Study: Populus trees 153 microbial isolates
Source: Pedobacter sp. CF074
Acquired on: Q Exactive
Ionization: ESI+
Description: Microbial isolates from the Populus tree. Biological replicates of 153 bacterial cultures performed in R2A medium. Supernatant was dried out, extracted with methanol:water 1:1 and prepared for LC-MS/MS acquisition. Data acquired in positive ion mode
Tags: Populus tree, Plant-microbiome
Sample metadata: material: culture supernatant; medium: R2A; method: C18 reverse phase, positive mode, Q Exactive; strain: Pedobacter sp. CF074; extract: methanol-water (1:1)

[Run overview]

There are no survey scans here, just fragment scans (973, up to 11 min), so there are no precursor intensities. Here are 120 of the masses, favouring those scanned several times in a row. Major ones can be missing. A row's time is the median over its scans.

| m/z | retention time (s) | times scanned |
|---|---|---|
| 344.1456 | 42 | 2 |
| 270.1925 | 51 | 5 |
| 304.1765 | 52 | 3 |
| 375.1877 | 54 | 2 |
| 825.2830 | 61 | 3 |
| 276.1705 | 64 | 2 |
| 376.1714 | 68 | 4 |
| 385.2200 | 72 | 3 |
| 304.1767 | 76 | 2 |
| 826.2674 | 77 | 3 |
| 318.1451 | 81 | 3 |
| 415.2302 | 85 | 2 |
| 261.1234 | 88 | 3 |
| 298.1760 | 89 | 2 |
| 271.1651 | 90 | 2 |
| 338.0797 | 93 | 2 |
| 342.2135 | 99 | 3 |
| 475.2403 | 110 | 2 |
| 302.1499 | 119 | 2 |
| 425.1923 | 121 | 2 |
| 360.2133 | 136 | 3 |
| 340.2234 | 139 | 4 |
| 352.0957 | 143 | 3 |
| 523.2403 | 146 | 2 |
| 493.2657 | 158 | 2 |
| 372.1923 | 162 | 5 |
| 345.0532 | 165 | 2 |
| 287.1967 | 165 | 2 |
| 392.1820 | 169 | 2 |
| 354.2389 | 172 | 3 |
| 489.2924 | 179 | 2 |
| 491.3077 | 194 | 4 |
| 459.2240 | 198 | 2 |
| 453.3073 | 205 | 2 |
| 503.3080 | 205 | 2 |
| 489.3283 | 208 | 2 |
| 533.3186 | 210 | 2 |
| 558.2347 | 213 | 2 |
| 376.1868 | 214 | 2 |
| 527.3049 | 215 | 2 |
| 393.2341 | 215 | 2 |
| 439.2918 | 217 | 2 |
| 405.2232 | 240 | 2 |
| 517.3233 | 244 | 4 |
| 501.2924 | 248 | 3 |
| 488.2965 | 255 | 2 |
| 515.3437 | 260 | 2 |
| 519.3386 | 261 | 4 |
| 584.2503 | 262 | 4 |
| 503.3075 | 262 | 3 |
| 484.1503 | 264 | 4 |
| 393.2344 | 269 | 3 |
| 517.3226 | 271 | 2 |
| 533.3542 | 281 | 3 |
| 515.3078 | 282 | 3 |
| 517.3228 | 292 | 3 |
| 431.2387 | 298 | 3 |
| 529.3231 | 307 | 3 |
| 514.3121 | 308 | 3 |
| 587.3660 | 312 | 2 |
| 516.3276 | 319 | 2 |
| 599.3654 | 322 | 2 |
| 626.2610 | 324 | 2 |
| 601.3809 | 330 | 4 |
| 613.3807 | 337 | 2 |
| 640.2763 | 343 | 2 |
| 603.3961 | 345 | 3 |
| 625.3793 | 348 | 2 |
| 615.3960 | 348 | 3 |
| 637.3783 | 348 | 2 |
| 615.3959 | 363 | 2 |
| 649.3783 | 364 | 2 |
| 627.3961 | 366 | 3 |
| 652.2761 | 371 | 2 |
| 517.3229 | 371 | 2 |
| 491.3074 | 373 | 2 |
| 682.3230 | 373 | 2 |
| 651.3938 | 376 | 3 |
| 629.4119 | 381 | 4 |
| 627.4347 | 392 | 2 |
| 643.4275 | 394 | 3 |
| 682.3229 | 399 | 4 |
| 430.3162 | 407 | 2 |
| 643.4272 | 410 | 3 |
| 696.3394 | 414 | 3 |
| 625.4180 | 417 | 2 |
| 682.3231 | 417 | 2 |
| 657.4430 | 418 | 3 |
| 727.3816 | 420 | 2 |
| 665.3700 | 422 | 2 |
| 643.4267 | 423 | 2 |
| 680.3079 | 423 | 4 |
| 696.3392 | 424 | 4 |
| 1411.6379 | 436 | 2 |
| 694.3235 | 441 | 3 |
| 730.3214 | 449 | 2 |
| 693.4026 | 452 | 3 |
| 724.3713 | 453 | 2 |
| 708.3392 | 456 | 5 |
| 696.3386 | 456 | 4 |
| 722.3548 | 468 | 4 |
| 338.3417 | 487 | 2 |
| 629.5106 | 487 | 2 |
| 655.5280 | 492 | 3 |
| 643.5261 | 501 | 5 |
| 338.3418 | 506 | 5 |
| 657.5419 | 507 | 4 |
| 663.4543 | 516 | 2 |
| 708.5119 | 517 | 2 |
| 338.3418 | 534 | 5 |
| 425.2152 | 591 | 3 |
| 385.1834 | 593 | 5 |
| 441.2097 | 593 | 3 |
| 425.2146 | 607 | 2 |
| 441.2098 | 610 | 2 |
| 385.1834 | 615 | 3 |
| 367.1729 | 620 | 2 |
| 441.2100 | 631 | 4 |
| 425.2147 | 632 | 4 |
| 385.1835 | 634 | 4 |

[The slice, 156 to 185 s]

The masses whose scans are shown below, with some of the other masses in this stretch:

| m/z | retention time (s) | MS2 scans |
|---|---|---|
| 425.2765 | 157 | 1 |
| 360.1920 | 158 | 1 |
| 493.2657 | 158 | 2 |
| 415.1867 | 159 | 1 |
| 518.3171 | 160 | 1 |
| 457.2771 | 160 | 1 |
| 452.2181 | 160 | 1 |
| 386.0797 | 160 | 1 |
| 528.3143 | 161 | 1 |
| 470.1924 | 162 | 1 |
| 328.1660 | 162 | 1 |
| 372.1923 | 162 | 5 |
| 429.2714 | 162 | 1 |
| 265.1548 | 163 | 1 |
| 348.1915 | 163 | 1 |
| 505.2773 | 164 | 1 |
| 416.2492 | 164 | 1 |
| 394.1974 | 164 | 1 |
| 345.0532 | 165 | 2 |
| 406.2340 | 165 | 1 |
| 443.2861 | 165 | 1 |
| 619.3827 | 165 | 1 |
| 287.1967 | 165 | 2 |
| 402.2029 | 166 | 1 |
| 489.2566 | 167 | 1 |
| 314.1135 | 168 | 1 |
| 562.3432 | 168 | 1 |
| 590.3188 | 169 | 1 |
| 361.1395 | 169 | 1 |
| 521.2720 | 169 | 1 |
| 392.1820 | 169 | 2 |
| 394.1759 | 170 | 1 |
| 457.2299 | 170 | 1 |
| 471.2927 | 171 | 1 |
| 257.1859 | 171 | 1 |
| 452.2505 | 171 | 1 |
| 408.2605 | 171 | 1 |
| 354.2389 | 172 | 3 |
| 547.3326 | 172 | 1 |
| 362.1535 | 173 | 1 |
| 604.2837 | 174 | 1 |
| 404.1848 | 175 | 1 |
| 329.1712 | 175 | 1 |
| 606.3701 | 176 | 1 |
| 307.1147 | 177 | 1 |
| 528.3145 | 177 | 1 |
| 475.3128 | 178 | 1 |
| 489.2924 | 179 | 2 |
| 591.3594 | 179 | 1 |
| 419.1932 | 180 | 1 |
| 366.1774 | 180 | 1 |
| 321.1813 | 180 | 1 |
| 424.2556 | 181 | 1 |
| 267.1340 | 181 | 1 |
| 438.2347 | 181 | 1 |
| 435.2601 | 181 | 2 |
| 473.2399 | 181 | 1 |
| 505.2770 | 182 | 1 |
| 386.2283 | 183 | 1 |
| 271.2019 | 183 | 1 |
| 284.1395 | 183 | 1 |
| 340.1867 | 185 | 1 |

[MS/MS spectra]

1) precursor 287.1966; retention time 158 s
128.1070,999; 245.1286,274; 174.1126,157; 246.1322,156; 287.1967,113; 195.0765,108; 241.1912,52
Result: Likely formula C14H26N2O4 ([M+H]+, ion C14H27N2O4+).
Annotated peaks:
- 128.1070 = C7H14NO+
- 174.1126 = C8H16NO3+
- 241.1912 = C13H25N2O2+
- 287.1967 = precursor

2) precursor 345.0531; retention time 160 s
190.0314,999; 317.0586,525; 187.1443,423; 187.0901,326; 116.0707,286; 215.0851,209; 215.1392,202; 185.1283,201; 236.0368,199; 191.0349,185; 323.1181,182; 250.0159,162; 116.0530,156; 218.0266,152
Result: Losses from the precursor: CO to 317.0586. Low-mass fragments fit 116.0707 C5H10NO2+. Formula: undetermined. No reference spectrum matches.

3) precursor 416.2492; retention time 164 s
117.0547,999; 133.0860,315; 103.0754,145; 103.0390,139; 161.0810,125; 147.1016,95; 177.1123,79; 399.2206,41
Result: Tentatively COC(=O)COCCOCCOCCOCCOCCOCCOCCO (C17H34O10, [M+NH4]+).
Annotated peaks:
- 103.0390 = C4H7O3+
- 103.0754 = C5H11O2+
- 117.0547 = C5H9O3+
- 133.0860 = C6H13O3+
- 147.1016 = C7H15O3+
- 161.0810 = C7H13O4+
- 177.1123 = C8H17O4+
Chance of each structure for C17H34O10 [M+NH4]+:
- COC(=O)COCCOCCOCCOCCOCCOCCOCCO 0.66
- O=C(O)CCOCCOCCOCCOCCOCCOCCOCCO 0.04
- something else 0.30

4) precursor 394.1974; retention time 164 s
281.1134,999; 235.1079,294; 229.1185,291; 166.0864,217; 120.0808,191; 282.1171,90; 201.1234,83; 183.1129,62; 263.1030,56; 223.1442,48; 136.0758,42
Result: Tentatively Leu-Asp-Phe, CC(C)CC(N)C(=O)NC(CC(=O)O)C(=O)NC(Cc1ccccc1)C(=O)O or a related isomer (C19H27N3O6, [M+H]+).
Annotated peaks:
- 120.0808 = C8H10N+
- 136.0758 = C8H10NO+
- 166.0864 = C9H12NO2+
- 183.1129 = C9H15N2O2+
- 201.1234 = C9H17N2O3+
- 223.1442 = C12H19N2O2+
- 229.1185 = C10H17N2O4+
- 235.1079 = C12H15N2O3+
- 263.1030 = C13H15N2O4+
- 281.1134 = C13H17N2O5+

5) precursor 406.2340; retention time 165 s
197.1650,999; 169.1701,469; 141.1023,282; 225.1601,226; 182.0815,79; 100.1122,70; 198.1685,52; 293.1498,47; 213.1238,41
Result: Likely formula C21H31N3O5 ([M+H]+, ion C21H32N3O5+).
Annotated peaks:
- 100.1122 = C6H14N+
- 141.1023 = C7H13N2O+
- 169.1701 = C10H21N2+
- 182.0815 = C9H12NO3+
- 197.1650 = C11H21N2O+
- 213.1238 = C10H17N2O3+
- 225.1601 = C12H21N2O2+
- 293.1498 = C15H21N2O4+

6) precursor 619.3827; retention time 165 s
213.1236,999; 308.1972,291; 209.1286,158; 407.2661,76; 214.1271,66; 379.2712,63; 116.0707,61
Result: Likely formula C31H50N6O7 ([M+H]+, ion C31H51N6O7+).
Annotated peaks:
- 116.0707 = C5H10NO2+
- 209.1286 = C11H17N2O2+
- 213.1236 = C10H17N2O3+
- 308.1972 = C16H26N3O3+
- 379.2712 = C20H35N4O3+
- 407.2661 = C21H35N4O4+

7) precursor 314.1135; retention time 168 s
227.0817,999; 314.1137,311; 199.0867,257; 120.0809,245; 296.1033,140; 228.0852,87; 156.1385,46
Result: Likely formula C16H15N3O4 ([M+H]+, ion C16H16N3O4+).
Annotated peaks:
- 120.0809 = C8H10N+
- 199.0867 = C12H11N2O+
- 227.0817 = C13H11N2O2+
- 296.1033 = C16H14N3O3+
- 314.1137 = precursor
Chance of each structure for C16H15N3O4 [M+H]+:
- Cc1nc(C(=O)NC(CO)C(=O)O)cc2c1[nH]c1ccccc12 (in silico) 0.12
- something else 0.88

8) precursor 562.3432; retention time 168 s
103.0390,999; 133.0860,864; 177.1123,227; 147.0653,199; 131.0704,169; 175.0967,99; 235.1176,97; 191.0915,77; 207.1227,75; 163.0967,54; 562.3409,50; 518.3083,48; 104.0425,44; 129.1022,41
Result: Likely formula C24H48O13 ([M+NH4]+, ion C24H52NO13+).
Annotated peaks:
- 103.0390 = C4H7O3+
- 131.0704 = C6H11O3+
- 133.0860 = C6H13O3+
- 147.0653 = C6H11O4+
- 163.0967 = C7H15O4+
- 175.0967 = C8H15O4+
- 177.1123 = C8H17O4+
- 191.0915 = C8H15O5+
- 207.1227 = C9H19O5+
- 235.1176 = C10H19O6+
- 562.3409 = precursor

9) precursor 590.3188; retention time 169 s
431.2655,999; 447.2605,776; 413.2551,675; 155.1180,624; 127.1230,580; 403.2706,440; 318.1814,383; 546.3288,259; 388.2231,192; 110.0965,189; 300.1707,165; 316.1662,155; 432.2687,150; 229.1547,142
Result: Likely formula C29H43N5O8 ([M+H]+, ion C29H44N5O8+). Likely class: Carboxylic acids and derivatives.
Annotated peaks:
- 110.0965 = C7H12N+
- 127.1230 = C7H15N2+
- 155.1180 = C8H15N2O+
- 229.1547 = C11H21N2O3+
- 300.1707 = C17H22N3O2+
- 316.1662 = C17H22N3O3+
- 318.1814 = C17H24N3O3+
- 388.2231 = C21H30N3O4+
- 447.2605 = C23H35N4O5+
- 546.3288 = C28H44N5O6+

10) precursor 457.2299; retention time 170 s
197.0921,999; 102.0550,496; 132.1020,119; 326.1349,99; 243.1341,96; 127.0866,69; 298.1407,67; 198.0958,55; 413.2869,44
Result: Likely formula C20H32N4O8 ([M+H]+, ion C20H33N4O8+).
Annotated peaks:
- 102.0550 = C4H8NO2+
- 127.0866 = C6H11N2O+
- 132.1020 = C6H14NO2+
- 197.0921 = C9H13N2O3+
- 243.1341 = C11H19N2O4+
- 298.1407 = C13H20N3O5+
- 326.1349 = C14H20N3O6+

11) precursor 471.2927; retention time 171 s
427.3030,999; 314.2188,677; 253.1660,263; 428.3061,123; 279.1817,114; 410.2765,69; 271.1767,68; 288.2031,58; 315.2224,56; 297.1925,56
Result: Losses from the precursor: CO2 to 427.3030. Formula: undetermined. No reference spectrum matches.

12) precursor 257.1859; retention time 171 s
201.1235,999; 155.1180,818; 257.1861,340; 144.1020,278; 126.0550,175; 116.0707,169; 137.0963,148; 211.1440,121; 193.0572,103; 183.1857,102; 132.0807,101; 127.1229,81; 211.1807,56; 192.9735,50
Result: Likely formula C13H24N2O3 ([M+H]+, ion C13H25N2O3+).
Annotated peaks:
- 116.0707 = C5H10NO2+
- 126.0550 = C6H8NO2+
- 127.1229 = C7H15N2+
- 132.0807 = C9H10N+
- 137.0963 = C9H13O+
- 144.1020 = C7H14NO2+
- 155.1180 = C8H15N2O+
- 183.1857 = C11H23N2+
- 201.1235 = C9H17N2O3+
- 211.1440 = C11H19N2O2+
- 211.1807 = C12H23N2O+
- 257.1861 = precursor

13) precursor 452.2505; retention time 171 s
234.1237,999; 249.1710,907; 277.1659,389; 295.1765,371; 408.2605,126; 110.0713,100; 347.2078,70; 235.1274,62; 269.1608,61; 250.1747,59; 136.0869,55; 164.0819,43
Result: Tentative composition C21H34N5O6+.
Annotated peaks:
- 110.0713 = C5H8N3+
- 136.0869 = C7H10N3+
- 164.0819 = C8H10N3O+
- 234.1237 = C12H16N3O2+
- 249.1710 = C13H21N4O+
- 269.1608 = C12H21N4O3+
- 277.1659 = C14H21N4O2+
- 295.1765 = C14H23N4O3+
- 347.2078 = C18H27N4O3+
- 408.2605 = C20H34N5O4+

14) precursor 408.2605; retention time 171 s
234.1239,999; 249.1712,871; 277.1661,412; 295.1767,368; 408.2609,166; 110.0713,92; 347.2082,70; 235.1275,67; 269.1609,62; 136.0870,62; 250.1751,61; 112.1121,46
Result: Likely formula C20H33N5O4 ([M+H]+, ion C20H34N5O4+).
Annotated peaks:
- 110.0713 = C5H8N3+
- 112.1121 = C7H14N+
- 136.0870 = C7H10N3+
- 234.1239 = C12H16N3O2+
- 249.1712 = C13H21N4O+
- 269.1609 = C12H21N4O3+
- 277.1661 = C14H21N4O2+
- 295.1767 = C14H23N4O3+
- 347.2082 = C18H27N4O3+
- 408.2609 = precursor

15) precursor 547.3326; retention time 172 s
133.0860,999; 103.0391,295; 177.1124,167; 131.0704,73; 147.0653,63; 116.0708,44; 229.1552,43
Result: Tentatively dodecaethylene glycol, OCCOCCOCCOCCOCCOCCOCCOCCOCCOCCOCCOCCO (C24H50O13, [M+H]+). Likely class: Organooxygen compounds.
Annotated peaks:
- 103.0391 = C4H7O3+
- 131.0704 = C6H11O3+
- 133.0860 = C6H13O3+
- 147.0653 = C6H11O4+
- 177.1124 = C8H17O4+
Chance of each structure for C24H50O13 [M+H]+:
- dodecaethylene glycol, OCCOCCOCCOCCOCCOCCOCCOCCOCCOCCOCCOCCO 0.59
- something else 0.41

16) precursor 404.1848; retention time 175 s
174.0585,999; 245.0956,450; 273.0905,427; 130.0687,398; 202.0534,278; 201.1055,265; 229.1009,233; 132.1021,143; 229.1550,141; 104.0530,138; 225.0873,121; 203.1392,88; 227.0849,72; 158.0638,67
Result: Likely formula C17H29N3O6S ([M+H]+, ion C17H30N3O6S+).
Annotated peaks:
- 104.0530 = C4H10NS+
- 130.0687 = C6H12NS+
- 132.1021 = C6H14NO2+
- 158.0638 = C7H12NOS+
- 174.0585 = C7H12NO2S+
- 201.1055 = C9H17N2OS+
- 202.0534 = C8H12NO3S+
- 203.1392 = C9H19N2O3+
- 225.0873 = C10H13N2O4+
- 227.0849 = C10H15N2O2S+
- 229.1009 = C10H17N2O2S+
- 229.1550 = C11H21N2O3+
- 245.0956 = C10H17N2O3S+
- 273.0905 = C11H17N2O4S+

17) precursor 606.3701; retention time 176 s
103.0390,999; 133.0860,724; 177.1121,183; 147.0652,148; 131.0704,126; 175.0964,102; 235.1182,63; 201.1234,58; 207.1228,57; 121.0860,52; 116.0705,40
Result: Low-mass fragments fit 147.0652 C6H11O4+, 133.0860 C6H13O3+, 131.0704 C6H11O3+, 121.0860 C5H13O3+, 103.0390 C4H7O3+. Possible markers: 133.0860 (polyethylene glycol unit). Formula: undetermined. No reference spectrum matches.

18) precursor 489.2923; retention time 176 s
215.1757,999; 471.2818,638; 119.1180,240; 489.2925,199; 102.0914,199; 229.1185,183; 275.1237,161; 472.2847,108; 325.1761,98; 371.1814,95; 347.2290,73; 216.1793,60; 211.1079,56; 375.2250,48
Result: Likely formula C22H40N4O8 ([M+H]+, ion C22H41N4O8+).
Annotated peaks:
- 102.0914 = C5H12NO+
- 119.1180 = C5H15N2O+
- 211.1079 = C10H15N2O3+
- 215.1757 = C11H23N2O2+
- 229.1185 = C10H17N2O4+
- 275.1237 = C11H19N2O6+
- 325.1761 = C16H25N2O5+
- 347.2290 = C15H31N4O5+
- 371.1814 = C17H27N2O7+
- 471.2818 = C22H39N4O7+
- 489.2925 = precursor

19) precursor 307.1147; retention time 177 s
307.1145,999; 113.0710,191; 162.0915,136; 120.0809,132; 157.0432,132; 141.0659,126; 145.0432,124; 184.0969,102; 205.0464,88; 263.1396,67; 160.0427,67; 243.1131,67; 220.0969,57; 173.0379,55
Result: Formula candidates: C12H23N2O3S2+, score 0.75; C12H15N6O4+, score 0.12. The first would be C12H22N2O3S2 as [M+H]+. If C12H23N2O3S2+: peaks explained: 205.0464 C7H13N2OS2+, 184.0969 C9H14NO3+, 173.0379 C6H9N2O2S+, 162.0915 C10H12NO+, 160.0427 C6H10NO2S+, 157.0432 C6H9N2OS+, 145.0432 C5H9N2OS+, 141.0659 C6H9N2O2+, 120.0809 C8H10N+, 113.0710 C5H9N2O+. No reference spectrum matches.

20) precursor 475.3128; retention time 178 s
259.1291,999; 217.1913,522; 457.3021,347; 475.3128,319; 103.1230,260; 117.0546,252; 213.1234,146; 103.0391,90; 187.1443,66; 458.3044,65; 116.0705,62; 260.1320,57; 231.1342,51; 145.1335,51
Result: Tentative composition C22H43N4O7+.
Annotated peaks:
- 103.0391 = C4H7O3+
- 103.1230 = C5H15N2+
- 116.0705 = C5H10NO2+
- 117.0546 = C5H9O3+
- 145.1335 = C7H17N2O+
- 187.1443 = C9H19N2O2+
- 213.1234 = C10H17N2O3+
- 217.1913 = C11H25N2O2+
- 231.1342 = C10H19N2O4+
- 259.1291 = C11H19N2O5+
- 457.3021 = C22H41N4O6+
- 475.3128 = precursor

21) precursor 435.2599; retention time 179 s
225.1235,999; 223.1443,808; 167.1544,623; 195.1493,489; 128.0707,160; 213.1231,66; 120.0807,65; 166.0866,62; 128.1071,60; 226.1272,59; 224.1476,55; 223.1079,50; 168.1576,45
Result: Likely formula C22H34N4O5 ([M+H]+, ion C22H35N4O5+).
Annotated peaks:
- 120.0807 = C8H10N+
- 128.0707 = C6H10NO2+
- 128.1071 = C7H14NO+
- 166.0866 = C9H12NO2+
- 167.1544 = C10H19N2+
- 195.1493 = C11H19N2O+
- 213.1231 = C10H17N2O3+
- 223.1079 = C11H15N2O3+
- 223.1443 = C12H19N2O2+
- 225.1235 = C11H17N2O3+

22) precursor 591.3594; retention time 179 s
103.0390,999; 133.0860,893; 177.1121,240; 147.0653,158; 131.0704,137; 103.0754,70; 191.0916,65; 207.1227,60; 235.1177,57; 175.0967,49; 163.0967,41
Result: Tentatively HO-PEG13-OH, OCCOCCOCCOCCOCCOCCOCCOCCOCCOCCOCCOCCOCCO or a related isomer (C26H54O14, [M+H]+).
Annotated peaks:
- 103.0390 = C4H7O3+
- 103.0754 = C5H11O2+
- 131.0704 = C6H11O3+
- 133.0860 = C6H13O3+
- 147.0653 = C6H11O4+
- 163.0967 = C7H15O4+
- 175.0967 = C8H15O4+
- 177.1121 = C8H17O4+
- 191.0916 = C8H15O5+
- 207.1227 = C9H19O5+
- 235.1177 = C10H19O6+
Chance of each structure for C26H54O14 [M+H]+:
- HO-PEG13-OH, OCCOCCOCCOCCOCCOCCOCCOCCOCCOCCOCCOCCOCCO 0.19
- something else 0.81

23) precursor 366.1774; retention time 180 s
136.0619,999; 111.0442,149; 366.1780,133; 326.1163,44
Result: Likely formula C16H23N5O5 ([M+H]+, ion C16H24N5O5+).
Annotated peaks:
- 111.0442 = C6H7O2+
- 136.0619 = C5H6N5+
- 366.1780 = precursor

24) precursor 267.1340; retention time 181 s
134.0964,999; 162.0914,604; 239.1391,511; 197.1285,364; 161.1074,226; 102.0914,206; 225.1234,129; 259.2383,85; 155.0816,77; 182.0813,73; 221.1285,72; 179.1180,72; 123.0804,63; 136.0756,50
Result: Likely formula C13H18N2O4 ([M+H]+, ion C13H19N2O4+). Likely class: Carboxylic acids and derivatives.
Annotated peaks:
- 102.0914 = C5H12NO+
- 123.0804 = C8H11O+
- 134.0964 = C9H12N+
- 136.0756 = C8H10NO+
- 155.0816 = C7H11N2O2+
- 161.1074 = C10H13N2+
- 162.0914 = C10H12NO+
- 179.1180 = C10H15N2O+
- 182.0813 = C9H12NO3+
- 197.1285 = C10H17N2O2+
- 221.1285 = C12H17N2O2+
- 225.1234 = C11H17N2O3+
- 239.1391 = C12H19N2O3+
Chance of each structure for C13H18N2O4 [M+H]+:
- CC(=O)NC(CCCCn1cccc1C=O)C(=O)O (in silico) 0.19
- something else 0.81

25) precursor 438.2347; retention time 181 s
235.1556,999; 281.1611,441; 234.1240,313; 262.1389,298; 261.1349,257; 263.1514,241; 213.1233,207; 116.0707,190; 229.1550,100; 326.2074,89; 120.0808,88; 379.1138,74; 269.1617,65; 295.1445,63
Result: Tentative composition C20H32N5O6+.
Annotated peaks:
- 116.0707 = C5H10NO2+
- 120.0808 = C8H10N+
- 213.1233 = C10H17N2O3+
- 229.1550 = C11H21N2O3+
- 234.1240 = C12H16N3O2+
- 235.1556 = C12H19N4O+
- 261.1349 = C13H17N4O2+
- 262.1389 = C10H20N3O5+
- 269.1617 = C12H21N4O3+
- 281.1611 = C13H21N4O3+
- 295.1445 = C18H19N2O2+
- 326.2074 = C16H28N3O4+

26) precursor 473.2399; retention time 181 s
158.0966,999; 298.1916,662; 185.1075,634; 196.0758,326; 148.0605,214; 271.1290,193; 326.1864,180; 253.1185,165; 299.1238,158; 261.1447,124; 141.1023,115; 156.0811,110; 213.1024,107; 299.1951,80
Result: Likely formula C24H32N4O6 ([M+H]+, ion C24H33N4O6+).
Annotated peaks:
- 141.1023 = C7H13N2O+
- 148.0605 = C5H10NO4+
- 156.0811 = C11H10N+
- 158.0966 = C11H12N+
- 185.1075 = C12H13N2+
- 196.0758 = C13H10NO+
- 213.1024 = C13H13N2O+
- 253.1185 = C12H17N2O4+
- 261.1447 = C11H21N2O5+
- 271.1290 = C12H19N2O5+
- 298.1916 = C18H24N3O+
- 299.1238 = C13H19N2O6+
- 326.1864 = C19H24N3O2+

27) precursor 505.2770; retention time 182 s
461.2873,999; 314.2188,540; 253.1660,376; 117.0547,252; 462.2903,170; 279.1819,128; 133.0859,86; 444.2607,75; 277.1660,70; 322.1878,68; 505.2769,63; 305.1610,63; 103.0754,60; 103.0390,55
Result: Tentative composition C24H37N6O6+.
Annotated peaks:
- 103.0390 = C4H7O3+
- 103.0754 = C5H11O2+
- 117.0547 = C5H9O3+
- 253.1660 = C12H21N4O2+
- 277.1660 = C14H21N4O2+
- 279.1819 = C14H23N4O2+
- 305.1610 = C15H21N4O3+
- 314.2188 = C14H28N5O3+
- 322.1878 = C15H24N5O3+
- 444.2607 = C23H34N5O4+
- 461.2873 = C23H37N6O4+
- 505.2769 = precursor

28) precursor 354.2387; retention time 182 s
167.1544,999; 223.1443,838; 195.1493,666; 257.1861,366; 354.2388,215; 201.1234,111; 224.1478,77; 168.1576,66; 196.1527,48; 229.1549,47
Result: Likely formula C18H31N3O4 ([M+H]+, ion C18H32N3O4+).
Annotated peaks:
- 167.1544 = C10H19N2+
- 195.1493 = C11H19N2O+
- 201.1234 = C9H17N2O3+
- 223.1443 = C12H19N2O2+
- 229.1549 = C11H21N2O3+
- 257.1861 = C13H25N2O3+
- 354.2388 = precursor

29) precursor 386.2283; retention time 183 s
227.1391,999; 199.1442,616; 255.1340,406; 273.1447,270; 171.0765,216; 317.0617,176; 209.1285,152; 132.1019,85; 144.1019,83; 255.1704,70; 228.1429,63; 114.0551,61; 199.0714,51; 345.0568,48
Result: Likely formula C18H31N3O6 ([M+H]+, ion C18H32N3O6+).
Annotated peaks:
- 114.0551 = C5H8NO2+
- 132.1019 = C6H14NO2+
- 144.1019 = C7H14NO2+
- 171.0765 = C7H11N2O3+
- 199.0714 = C8H11N2O4+
- 199.1442 = C10H19N2O2+
- 209.1285 = C11H17N2O2+
- 227.1391 = C11H19N2O3+
- 255.1340 = C12H19N2O4+
- 255.1704 = C13H23N2O3+
- 273.1447 = C12H21N2O5+

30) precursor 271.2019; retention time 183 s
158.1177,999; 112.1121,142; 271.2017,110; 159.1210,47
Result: Likely formula C14H26N2O3 ([M+H]+, ion C14H27N2O3+). Likely class: Carboxylic acids and derivatives.
Annotated peaks:
- 112.1121 = C7H14N+
- 158.1177 = C8H16NO2+
- 271.2017 = precursor
Chance of each structure for C14H26N2O3 [M+H]+:
- CC(C)CC(NC(C)C(=O)NC1CCCC1)C(=O)O 0.45
- CC(C)CC(NC(C)C(=O)N1CCCCC1)C(=O)O 0.19
- something else 0.36

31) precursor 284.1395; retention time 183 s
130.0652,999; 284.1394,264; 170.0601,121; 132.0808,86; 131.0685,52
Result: [M+H]+, C16H17N3O2, O=C1NC(Cc2c[nH]c3ccccc23)C(=O)N2CCCC12, cyclo(L-Trp-L-Pro) [level 2] A positional isomer or stereoisomer could give the same spectrum.
Annotated peaks:
- 130.0652 = C9H8N+ indolylmethyl (quinolinium)
- 132.0808 = C9H10N+ from *Cc1c[nH]c2ccccc12
- 170.0601 = C11H8NO+
- 284.1394 = precursor

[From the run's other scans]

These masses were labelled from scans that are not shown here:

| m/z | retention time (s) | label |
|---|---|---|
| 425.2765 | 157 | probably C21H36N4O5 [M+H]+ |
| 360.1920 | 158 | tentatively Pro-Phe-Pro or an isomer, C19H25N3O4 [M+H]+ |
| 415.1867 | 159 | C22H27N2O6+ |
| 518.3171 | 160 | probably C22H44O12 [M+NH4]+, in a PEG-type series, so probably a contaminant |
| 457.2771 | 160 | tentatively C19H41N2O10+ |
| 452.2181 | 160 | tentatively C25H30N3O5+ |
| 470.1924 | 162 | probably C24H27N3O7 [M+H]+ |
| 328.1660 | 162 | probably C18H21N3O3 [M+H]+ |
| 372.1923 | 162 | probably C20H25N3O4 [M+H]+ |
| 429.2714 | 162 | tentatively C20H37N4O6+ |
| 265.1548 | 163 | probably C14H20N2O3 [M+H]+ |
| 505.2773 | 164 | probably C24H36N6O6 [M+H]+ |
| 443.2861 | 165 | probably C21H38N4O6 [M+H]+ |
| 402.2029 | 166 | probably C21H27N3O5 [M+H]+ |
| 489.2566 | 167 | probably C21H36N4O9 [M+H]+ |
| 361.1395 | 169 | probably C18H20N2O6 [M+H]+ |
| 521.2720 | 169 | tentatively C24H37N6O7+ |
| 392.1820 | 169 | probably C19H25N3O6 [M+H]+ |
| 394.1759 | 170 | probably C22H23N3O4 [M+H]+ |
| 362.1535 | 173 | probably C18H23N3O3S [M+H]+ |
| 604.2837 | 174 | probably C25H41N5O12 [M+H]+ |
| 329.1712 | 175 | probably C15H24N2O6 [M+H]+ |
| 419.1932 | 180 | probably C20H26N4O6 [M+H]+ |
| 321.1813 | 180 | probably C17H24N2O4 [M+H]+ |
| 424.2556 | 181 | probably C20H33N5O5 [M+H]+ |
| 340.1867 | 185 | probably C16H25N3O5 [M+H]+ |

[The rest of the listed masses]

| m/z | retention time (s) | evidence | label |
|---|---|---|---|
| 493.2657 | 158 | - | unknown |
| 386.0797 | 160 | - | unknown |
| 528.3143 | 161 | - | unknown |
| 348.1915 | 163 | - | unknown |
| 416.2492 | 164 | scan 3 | tentatively COC(=O)COCCOCCOCCOCCOCCOCCOCCO, C17H34O10 [M+NH4]+, usually a lab contaminant |
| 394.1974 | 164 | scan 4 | tentatively Leu-Asp-Phe or an isomer, C19H27N3O6 [M+H]+ |
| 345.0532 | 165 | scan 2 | unknown |
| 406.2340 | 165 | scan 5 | probably C21H31N3O5 [M+H]+ |
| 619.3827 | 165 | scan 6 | probably C31H50N6O7 [M+H]+ |
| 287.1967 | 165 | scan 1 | probably C14H26N2O4 [M+H]+ |
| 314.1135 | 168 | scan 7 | probably C16H15N3O4 [M+H]+ |
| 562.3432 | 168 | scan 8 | probably C24H48O13 [M+NH4]+, in a PEG-type series, so probably a contaminant |
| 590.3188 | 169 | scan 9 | probably C29H43N5O8 [M+H]+ |
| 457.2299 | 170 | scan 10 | probably C20H32N4O8 [M+H]+ |
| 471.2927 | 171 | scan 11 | unknown |
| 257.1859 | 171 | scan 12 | probably C13H24N2O3 [M+H]+ |
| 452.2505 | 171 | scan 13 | tentatively C21H34N5O6+ |
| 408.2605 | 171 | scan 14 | probably C20H33N5O4 [M+H]+ |
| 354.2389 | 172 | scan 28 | probably C18H31N3O4 [M+H]+ |
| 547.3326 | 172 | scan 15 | tentatively dodecaethylene glycol, C24H50O13 [M+H]+, usually a lab contaminant |
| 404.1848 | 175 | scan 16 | probably C17H29N3O6S [M+H]+ |
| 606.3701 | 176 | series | probably an ethoxylated polymer, in a series with steps of C2H4O |
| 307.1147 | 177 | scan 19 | unknown |
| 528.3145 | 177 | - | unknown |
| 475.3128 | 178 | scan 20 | tentatively C22H43N4O7+ |
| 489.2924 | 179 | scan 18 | probably C22H40N4O8 [M+H]+ |
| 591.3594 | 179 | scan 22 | tentatively HO-PEG13-OH or an isomer, C26H54O14 [M+H]+, usually a lab contaminant |
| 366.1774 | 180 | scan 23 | probably C16H23N5O5 [M+H]+ |
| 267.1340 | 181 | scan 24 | probably C13H18N2O4 [M+H]+ |
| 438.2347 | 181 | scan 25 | tentatively C20H32N5O6+ |
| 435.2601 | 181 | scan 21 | probably C22H34N4O5 [M+H]+ |
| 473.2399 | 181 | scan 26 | probably C24H32N4O6 [M+H]+ |
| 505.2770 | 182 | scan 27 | tentatively C24H37N6O6+ |
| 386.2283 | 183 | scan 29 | probably C18H31N3O6 [M+H]+ |
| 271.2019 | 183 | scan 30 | probably C14H26N2O3 [M+H]+ |
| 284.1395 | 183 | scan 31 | putatively cyclo(L-Trp-L-Pro), C16H17N3O2 [M+H]+ |